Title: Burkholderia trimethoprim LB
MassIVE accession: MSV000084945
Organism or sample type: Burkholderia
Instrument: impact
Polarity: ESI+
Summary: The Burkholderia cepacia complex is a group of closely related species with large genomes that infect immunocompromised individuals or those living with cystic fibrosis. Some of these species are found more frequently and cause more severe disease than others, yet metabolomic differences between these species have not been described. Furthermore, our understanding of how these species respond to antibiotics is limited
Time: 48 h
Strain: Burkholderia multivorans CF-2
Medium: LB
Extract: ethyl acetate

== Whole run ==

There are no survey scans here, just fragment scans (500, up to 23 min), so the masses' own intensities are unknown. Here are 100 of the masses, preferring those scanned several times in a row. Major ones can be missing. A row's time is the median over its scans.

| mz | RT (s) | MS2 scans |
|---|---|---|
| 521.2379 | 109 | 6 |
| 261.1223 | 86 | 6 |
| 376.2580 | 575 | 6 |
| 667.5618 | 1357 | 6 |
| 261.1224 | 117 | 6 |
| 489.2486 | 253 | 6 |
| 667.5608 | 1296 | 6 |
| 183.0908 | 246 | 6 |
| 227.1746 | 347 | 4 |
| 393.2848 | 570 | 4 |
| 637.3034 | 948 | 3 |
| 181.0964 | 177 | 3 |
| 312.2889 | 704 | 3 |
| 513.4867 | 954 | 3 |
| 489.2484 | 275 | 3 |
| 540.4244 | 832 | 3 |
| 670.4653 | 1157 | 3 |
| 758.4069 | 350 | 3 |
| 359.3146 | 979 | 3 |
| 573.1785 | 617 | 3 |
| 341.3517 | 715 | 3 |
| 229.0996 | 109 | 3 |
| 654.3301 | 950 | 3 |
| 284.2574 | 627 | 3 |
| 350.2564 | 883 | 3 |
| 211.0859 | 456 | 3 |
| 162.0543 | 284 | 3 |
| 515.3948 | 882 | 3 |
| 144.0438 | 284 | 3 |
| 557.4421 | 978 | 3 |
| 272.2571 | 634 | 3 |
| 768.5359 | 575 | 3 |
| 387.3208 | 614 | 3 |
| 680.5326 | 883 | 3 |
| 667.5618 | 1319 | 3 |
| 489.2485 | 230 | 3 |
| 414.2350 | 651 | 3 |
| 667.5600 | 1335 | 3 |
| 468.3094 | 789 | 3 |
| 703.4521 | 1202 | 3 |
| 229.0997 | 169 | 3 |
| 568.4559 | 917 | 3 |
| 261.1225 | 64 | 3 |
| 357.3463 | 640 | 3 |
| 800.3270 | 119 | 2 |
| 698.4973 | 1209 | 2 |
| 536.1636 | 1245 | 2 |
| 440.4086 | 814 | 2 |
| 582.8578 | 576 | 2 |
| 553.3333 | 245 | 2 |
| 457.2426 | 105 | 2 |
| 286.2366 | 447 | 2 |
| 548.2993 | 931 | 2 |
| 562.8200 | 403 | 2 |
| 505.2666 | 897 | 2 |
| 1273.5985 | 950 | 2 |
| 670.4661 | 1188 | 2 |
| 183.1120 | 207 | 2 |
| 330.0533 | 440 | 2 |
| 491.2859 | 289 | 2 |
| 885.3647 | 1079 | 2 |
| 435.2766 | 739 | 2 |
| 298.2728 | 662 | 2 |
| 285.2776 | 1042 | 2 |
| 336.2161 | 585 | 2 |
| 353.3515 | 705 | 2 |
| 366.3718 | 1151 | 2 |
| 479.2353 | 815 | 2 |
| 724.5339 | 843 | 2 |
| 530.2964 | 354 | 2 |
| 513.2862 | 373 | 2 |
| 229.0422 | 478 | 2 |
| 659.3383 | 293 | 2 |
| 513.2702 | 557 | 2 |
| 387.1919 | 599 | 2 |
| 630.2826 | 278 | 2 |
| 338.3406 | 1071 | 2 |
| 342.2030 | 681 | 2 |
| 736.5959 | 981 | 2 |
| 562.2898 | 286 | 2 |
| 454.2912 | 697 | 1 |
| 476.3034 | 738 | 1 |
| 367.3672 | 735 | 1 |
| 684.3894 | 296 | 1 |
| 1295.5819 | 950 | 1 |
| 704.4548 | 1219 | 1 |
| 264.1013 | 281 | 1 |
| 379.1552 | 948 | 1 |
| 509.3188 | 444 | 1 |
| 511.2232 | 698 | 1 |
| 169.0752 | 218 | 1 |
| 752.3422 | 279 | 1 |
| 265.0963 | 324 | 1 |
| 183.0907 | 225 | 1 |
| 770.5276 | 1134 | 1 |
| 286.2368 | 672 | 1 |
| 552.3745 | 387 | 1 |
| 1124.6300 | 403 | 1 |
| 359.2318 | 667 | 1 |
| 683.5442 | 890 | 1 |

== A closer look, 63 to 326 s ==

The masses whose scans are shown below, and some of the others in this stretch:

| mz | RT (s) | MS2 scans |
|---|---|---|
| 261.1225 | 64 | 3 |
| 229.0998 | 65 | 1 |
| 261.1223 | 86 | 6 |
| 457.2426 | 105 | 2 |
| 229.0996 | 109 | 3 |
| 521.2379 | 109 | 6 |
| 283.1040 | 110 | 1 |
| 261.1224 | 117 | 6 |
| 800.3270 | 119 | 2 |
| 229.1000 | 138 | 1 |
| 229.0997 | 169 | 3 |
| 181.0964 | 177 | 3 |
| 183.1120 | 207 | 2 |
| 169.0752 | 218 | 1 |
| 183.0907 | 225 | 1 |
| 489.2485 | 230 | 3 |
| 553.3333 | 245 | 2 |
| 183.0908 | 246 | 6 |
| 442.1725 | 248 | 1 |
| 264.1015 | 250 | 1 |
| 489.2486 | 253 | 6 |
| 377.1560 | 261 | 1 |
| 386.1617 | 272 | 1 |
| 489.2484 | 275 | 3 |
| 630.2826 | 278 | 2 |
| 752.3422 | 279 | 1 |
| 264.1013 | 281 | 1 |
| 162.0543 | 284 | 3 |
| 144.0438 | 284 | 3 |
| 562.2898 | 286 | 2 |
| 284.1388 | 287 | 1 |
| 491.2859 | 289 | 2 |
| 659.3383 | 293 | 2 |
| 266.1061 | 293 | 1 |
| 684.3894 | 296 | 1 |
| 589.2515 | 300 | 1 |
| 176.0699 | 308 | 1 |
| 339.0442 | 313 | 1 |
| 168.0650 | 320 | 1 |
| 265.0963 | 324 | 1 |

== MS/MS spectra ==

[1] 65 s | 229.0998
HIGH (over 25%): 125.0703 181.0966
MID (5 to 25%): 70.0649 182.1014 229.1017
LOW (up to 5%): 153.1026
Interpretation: [M+H]+ of C10H16N2O2S; a weak lead is cyclo(methionylpropyl), CSCCC1NC(=O)C2CCCN2C1=O or something close to it.
Peaks: 229.1017 C10H17N2O2S+ (precursor) | 181.0966 C9H13N2O2+ loss of CH4S | 153.1026 C8H13N2O+ loss of C2H4OS | 125.0703 C6H9N2O+ | 70.0649 C4H8N+

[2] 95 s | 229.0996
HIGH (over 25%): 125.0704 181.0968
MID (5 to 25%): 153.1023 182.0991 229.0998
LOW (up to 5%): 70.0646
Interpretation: [M+H]+ of C10H16N2O2S; a weak lead is cyclo(methionylpropyl), CSCCC1NC(=O)C2CCCN2C1=O or something close to it.
Peaks: 229.0998 C10H17N2O2S+ (precursor) | 181.0968 C9H13N2O2+ loss of CH4S | 153.1023 C8H13N2O+ loss of C2H4OS | 125.0704 C6H9N2O+ | 70.0646 C4H8N+

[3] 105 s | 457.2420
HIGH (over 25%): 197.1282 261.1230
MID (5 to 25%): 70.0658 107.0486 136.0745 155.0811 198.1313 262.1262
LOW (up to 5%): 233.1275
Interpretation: [M+H]+ of C24H32N4O5; a weak lead is Mabetailiamide, CC(C)C1NC(=O)C2CCCN2C(=O)C(Cc2ccc(O)cc2)NC(=O)C2CCCN2C1=O or something close to it. Class: Carboxylic acids and derivatives.
Peaks: 261.1230 C14H17N2O3+ | 233.1275 C13H17N2O2+ | 197.1282 C10H17N2O2+ | 155.0811 C7H11N2O2+ | 136.0745 C8H10NO+ | 107.0486 C7H7O+ | 70.0658 C4H8N+

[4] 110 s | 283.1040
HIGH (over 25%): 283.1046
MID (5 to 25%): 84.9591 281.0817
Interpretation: Tentative composition C14H16N2NaO3+. This scan alone may not settle the call.

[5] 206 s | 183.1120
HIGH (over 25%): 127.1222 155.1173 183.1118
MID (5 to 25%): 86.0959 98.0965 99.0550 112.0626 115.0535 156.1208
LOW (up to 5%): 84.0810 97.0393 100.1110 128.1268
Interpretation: C9H15N2O2+; most likely C9H14N2O2 as [M+H]+. No structure assigned.
Candidates for C9H14N2O2 [M+H]+, with the chance of each: 25% Cyclo(dehydroala-Leu), C=C1NC(=O)C(CC(C)C)NC1=O | 4% Brevibactin B, CC=C1NC(=O)C(C(C)C)NC1=O | 71% not listed
Peaks: 183.1118 C9H15N2O2+ (precursor) | 155.1173 C8H15N2O+ loss of CO | 127.1222 C7H15N2+ loss of C2O2 | 99.0550 C4H7N2O+ loss of C5H8O | 98.0965 C6H12N+ loss of C3H3NO2 | 86.0959 C5H12N+ loss of C4H3NO2

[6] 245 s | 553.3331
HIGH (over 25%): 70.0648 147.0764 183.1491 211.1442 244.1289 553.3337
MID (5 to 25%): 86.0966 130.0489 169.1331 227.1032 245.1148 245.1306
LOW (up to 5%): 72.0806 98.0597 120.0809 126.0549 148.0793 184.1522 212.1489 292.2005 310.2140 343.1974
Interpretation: [M+H]+ of C26H44N6O7; a weak lead is CC(C)CC(N)C(=O)N1CCCC1C(=O)NC(C(=O)N1CCCC1C(=O)NC(CCC(N)=O)C(=O)O)C(C)C or something close to it.
Peaks: 553.3337 C26H45N6O7+ (precursor) | 245.1148 C11H13N6O+ | 244.1289 C10H18N3O4+ | 211.1442 C11H19N2O2+ | 183.1491 C10H19N2O+ | 169.1331 C9H17N2O+ | 147.0764 C5H11N2O3+ | 130.0489 C5H8NO3+ | 86.0966 C5H12N+ | 72.0806 C4H10N+ | 70.0648 C4H8N+

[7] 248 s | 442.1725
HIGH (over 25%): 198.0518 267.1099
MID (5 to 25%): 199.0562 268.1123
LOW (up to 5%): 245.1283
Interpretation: Ranked ion formulas (unconfirmed): C19H29N3O7P+ 0.49; C24H25N3NaO4+ 0.08.

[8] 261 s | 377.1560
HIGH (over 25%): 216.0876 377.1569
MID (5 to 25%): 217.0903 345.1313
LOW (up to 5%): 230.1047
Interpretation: C16H21N6O5+; most likely C16H20N6O5 as [M+H]+. No structure assigned.
Candidates for C16H20N6O5 [M+H]+, with the chance of each: 48% COC(=O)NC(CCc1c(C)nc2n(C)c3nc[nH]c3c(=O)n12)C(=O)OC | 52% not listed
Peaks: 377.1569 C16H21N6O5+ (precursor) | 216.0876 C10H10N5O+

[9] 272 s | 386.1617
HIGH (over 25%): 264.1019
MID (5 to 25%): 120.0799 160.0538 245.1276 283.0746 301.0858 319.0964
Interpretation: Ranked ion formulas (unconfirmed): C21H25ClN3O2+ 0.65. If right, neutral C21H24ClN3O2, [M+H]+. If C21H25ClN3O2+: assigned ions: 264.1019 C17H14NO2+, 245.1276 C14H17N2O2+, 120.0799 C8H10N+.

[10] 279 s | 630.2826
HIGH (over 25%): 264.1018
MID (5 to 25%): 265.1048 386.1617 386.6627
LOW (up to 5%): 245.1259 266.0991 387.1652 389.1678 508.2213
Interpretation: Ranked ion formulas (unconfirmed): C32H44N3O8S+ 0.12.

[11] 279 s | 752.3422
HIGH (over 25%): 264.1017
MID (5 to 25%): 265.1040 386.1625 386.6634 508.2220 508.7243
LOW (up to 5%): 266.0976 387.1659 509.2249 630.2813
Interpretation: Tentative composition C35H51N7NaO8S+. This ion alone may not settle the call.

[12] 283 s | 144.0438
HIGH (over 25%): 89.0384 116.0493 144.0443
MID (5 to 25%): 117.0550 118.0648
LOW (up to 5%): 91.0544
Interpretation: The ion is C9H6NO+.
Candidates, with the chance of each: 6% Indole-2-carboxylic acid, O=C(O)c1cc2ccccc2[nH]1 as [M+H-H2O]+ | 4% O=c1c2[nH]c3ccccc3c12 as [M+H]+ (in silico) | 90% not listed
Peaks: 144.0443 C9H6NO+ (precursor) | 116.0493 C8H6N+ loss of CO | 89.0384 C7H5+ loss of C2HNO

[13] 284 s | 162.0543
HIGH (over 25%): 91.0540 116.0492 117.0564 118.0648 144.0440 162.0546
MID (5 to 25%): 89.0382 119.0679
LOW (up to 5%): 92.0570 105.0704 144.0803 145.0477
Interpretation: [M+H]+, C9H7NO2, O=C(O)c1c[nH]c2ccccc12, Indole-3-carboxylic acid [level 2].
Peaks: 162.0546 C9H8NO2+ (precursor) | 144.0440 C9H6NO+ loss of H2O | 118.0648 C8H8N+ loss of CO2 | 117.0564 C8H7N+• | 116.0492 C8H6N+ loss of CH2O2 | 91.0540 C7H7+ loss of C2HNO2 | 89.0382 C7H5+ loss of C2H3NO2

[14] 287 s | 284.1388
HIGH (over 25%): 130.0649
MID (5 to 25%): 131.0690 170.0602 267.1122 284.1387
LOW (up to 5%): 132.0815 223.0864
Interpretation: [M+H]+ of C16H17N3O2; probably cyclo(L-Trp-L-Pro), O=C1NC(Cc2c[nH]c3ccccc23)C(=O)N2CCCC12 or a near isomer.
Peaks: 284.1387 C16H18N3O2+ (precursor) | 267.1122 C16H15N2O2+ loss of NH3 | 223.0864 C14H11N2O+ loss of C2H7NO | 170.0602 C11H8NO+ | 130.0649 C9H8N+

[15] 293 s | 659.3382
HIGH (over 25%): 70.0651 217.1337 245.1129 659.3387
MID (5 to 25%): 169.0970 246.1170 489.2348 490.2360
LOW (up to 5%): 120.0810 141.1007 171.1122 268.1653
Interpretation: [M+H]+ of C32H46N6O9; probably CC(NC(=O)C(N)C(C)C)C(=O)N1CCCC1C(=O)NC(Cc1ccccc1)C(=O)N1CCCC1C(=O)NC(CCC(=O)O)C(=O)O or a near isomer. Class: Carboxylic acids and derivatives.
Peaks: 659.3387 C32H47N6O9+ (precursor) | 245.1129 C10H17N2O5+ | 217.1337 C13H17N2O+ | 169.0970 C8H13N2O2+ | 120.0810 C8H10N+ | 70.0651 C4H8N+

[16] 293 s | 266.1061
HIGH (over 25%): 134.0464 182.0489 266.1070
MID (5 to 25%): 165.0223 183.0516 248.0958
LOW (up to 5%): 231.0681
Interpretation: [M+H]+ of C11H15N5OS, probably CSc1nc(NCC=C(C)CO)c2[nH]cnc2n1. Class: Imidazopyrimidines.
Candidates for C11H15N5OS [M+H]+, with the chance of each: 73% CSc1nc(NCC=C(C)CO)c2[nH]cnc2n1 | 27% not listed
Peaks: 266.1070 C11H16N5OS+ (precursor) | 248.0958 C11H14N5S+ loss of H2O | 182.0489 C6H8N5S+ from *Nc1nc(SC)nc2nc[nH]c12 | 165.0223 C6H5N4S+ from *c1nc(SC)nc2nc[nH]c12 | 134.0464 C5H4N5+

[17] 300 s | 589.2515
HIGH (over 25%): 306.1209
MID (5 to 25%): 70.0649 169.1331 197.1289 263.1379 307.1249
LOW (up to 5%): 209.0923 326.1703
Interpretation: [2M+Na]+ of C16H17N3O2; probably cyclo(L-Trp-L-Pro), O=C1NC(Cc2c[nH]c3ccccc23)C(=O)N2CCCC12 or a near isomer. This ion alone may not settle the call.
Peaks: 306.1209 C16H17N3NaO2+ | 263.1379 C14H19N2O3+ | 169.1331 C9H17N2O+ | 70.0649 C4H8N+

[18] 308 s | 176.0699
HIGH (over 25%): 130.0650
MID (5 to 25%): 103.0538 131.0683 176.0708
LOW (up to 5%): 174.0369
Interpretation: Tentatively Indole-3-acetic acid, O=C(O)Cc1c[nH]c2ccccc12 (C10H9NO2, [M+H]+). Class: Indoles and derivatives.
Candidates for C10H9NO2 [M+H]+, with the chance of each: 64% Indole-3-acetic acid, O=C(O)Cc1c[nH]c2ccccc12 | 36% not listed
Peaks: 176.0708 C10H10NO2+ (precursor) | 130.0650 C9H8N+ loss of CH2O2 | 103.0538 C8H7+ loss of C2H3NO2

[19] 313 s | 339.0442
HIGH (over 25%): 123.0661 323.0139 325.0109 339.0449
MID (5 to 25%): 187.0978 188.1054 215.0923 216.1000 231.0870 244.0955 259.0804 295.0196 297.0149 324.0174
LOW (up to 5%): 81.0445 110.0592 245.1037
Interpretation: [M+H]+ of C13H15BrN4O2, probably Brodimoprim, COc1cc(Cc2cnc(N)nc2N)cc(OC)c1Br. Class: Phenol ethers.
Candidates for C13H15BrN4O2 [M+H]+, with the chance of each: 78% Brodimoprim, COc1cc(Cc2cnc(N)nc2N)cc(OC)c1Br | 12% COc1cc(Cc2cnc(N)nc2N)cc(Br)c1OC | 10% not listed
Peaks: 339.0449 C13H16BrN4O2+ (precursor) | 323.0139 C12H12BrN4O2+ loss of CH4 | 245.1037 C12H13N4O2+ loss of CH3Br | 231.0870 C11H11N4O2+ | 216.1000 C11H12N4O+• | 215.0923 C11H11N4O+ | 187.0978 C10H11N4+ | 123.0661 C5H7N4+ from *Cc1cnc(N)nc1N | 110.0592 C6H8NO+ | 81.0445 C4H5N2+

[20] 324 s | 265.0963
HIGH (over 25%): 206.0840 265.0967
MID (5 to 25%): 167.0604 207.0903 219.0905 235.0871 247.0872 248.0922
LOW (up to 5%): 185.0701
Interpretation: [M+H]+ of C16H12N2O2, probably Perlolyrine, OCc1ccc(-c2nccc3c2[nH]c2ccccc23)o1.
Candidates for C16H12N2O2 [M+H]+, with the chance of each: 74% Perlolyrine, OCc1ccc(-c2nccc3c2[nH]c2ccccc23)o1 | 26% not listed
Peaks: 265.0967 C16H13N2O2+ (precursor) | 235.0871 C15H11N2O+ loss of CH2O | 219.0905 C15H11N2+ loss of CH2O2 | 206.0840 C14H10N2+• | 185.0701 C11H9N2O+ loss of C5H4O | 167.0604 C11H7N2+ from *c1nccc2c1[nH]c1ccccc12

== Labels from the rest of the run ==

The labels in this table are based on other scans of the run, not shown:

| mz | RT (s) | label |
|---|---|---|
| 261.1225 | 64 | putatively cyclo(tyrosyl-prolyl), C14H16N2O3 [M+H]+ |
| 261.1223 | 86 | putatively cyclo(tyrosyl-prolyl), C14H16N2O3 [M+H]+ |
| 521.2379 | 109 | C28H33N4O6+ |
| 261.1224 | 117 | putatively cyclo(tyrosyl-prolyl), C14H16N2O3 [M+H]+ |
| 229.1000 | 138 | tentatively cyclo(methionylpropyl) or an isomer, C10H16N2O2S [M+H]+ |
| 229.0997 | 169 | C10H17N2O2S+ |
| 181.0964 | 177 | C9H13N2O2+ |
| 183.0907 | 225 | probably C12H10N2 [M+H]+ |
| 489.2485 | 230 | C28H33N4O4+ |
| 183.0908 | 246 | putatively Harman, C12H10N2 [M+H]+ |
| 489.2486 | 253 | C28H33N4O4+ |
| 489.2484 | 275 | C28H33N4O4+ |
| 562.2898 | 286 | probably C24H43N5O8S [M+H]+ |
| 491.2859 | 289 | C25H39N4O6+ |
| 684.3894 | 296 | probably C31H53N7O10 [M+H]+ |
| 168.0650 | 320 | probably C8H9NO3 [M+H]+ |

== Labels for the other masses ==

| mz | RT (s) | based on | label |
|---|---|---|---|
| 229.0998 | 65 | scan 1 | tentatively cyclo(methionylpropyl) or an isomer, C10H16N2O2S [M+H]+ |
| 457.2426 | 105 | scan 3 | tentatively Mabetailiamide or an isomer, C24H32N4O5 [M+H]+ |
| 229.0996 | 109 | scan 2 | tentatively cyclo(methionylpropyl) or an isomer, C10H16N2O2S [M+H]+ |
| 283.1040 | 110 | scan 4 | tentatively C14H16N2NaO3+ |
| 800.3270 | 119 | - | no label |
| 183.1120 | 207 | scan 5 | probably C9H14N2O2 [M+H]+ |
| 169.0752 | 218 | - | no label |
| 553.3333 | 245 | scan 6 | tentatively CC(C)CC(N)C(=O)N1CCCC1C(=O)NC(C(=O)N1CCCC1C(=O)NC(CCC(N)=O)C(=O)O)C(C)C or an isomer, C26H44N6O7 [M+H]+ |
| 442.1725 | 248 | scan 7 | no label |
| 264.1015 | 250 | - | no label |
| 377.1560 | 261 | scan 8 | probably C16H20N6O5 [M+H]+ |
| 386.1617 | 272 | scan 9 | no label |
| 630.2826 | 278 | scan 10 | no label |
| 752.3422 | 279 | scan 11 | tentatively C35H51N7NaO8S+ |
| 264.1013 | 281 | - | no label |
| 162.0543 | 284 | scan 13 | putatively Indole-3-carboxylic acid, C9H7NO2 [M+H]+ |
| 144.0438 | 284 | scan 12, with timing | probably [M+H-H2O]+ of the molecule that gives 162.0543 (putatively Indole-3-carboxylic acid) |
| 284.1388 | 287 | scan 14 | likely cyclo(L-Trp-L-Pro) or an isomer, C16H17N3O2 [M+H]+ |
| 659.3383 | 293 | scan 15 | likely CC(NC(=O)C(N)C(C)C)C(=O)N1CCCC1C(=O)NC(Cc1ccccc1)C(=O)N1CCCC1C(=O)NC(CCC(=O)O)C(=O)O or an isomer, C32H46N6O9 [M+H]+ |
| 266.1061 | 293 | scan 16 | likely CSc1nc(NCC=C(C)CO)c2[nH]cnc2n1, C11H15N5OS [M+H]+ |
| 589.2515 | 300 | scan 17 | likely cyclo(L-Trp-L-Pro) or an isomer, C16H17N3O2 [2M+Na]+ |
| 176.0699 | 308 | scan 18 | tentatively Indole-3-acetic acid, C10H9NO2 [M+H]+ |
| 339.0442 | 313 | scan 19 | likely Brodimoprim, C13H15BrN4O2 [M+H]+ |
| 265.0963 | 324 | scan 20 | likely Perlolyrine, C16H12N2O2 [M+H]+ |

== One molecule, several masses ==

- At 284 s, 2 masses probably come from one molecule, putatively Indole-3-carboxylic acid (C9H7NO2): 162.0543 [M+H]+ and 144.0438 [M+H-H2O]+.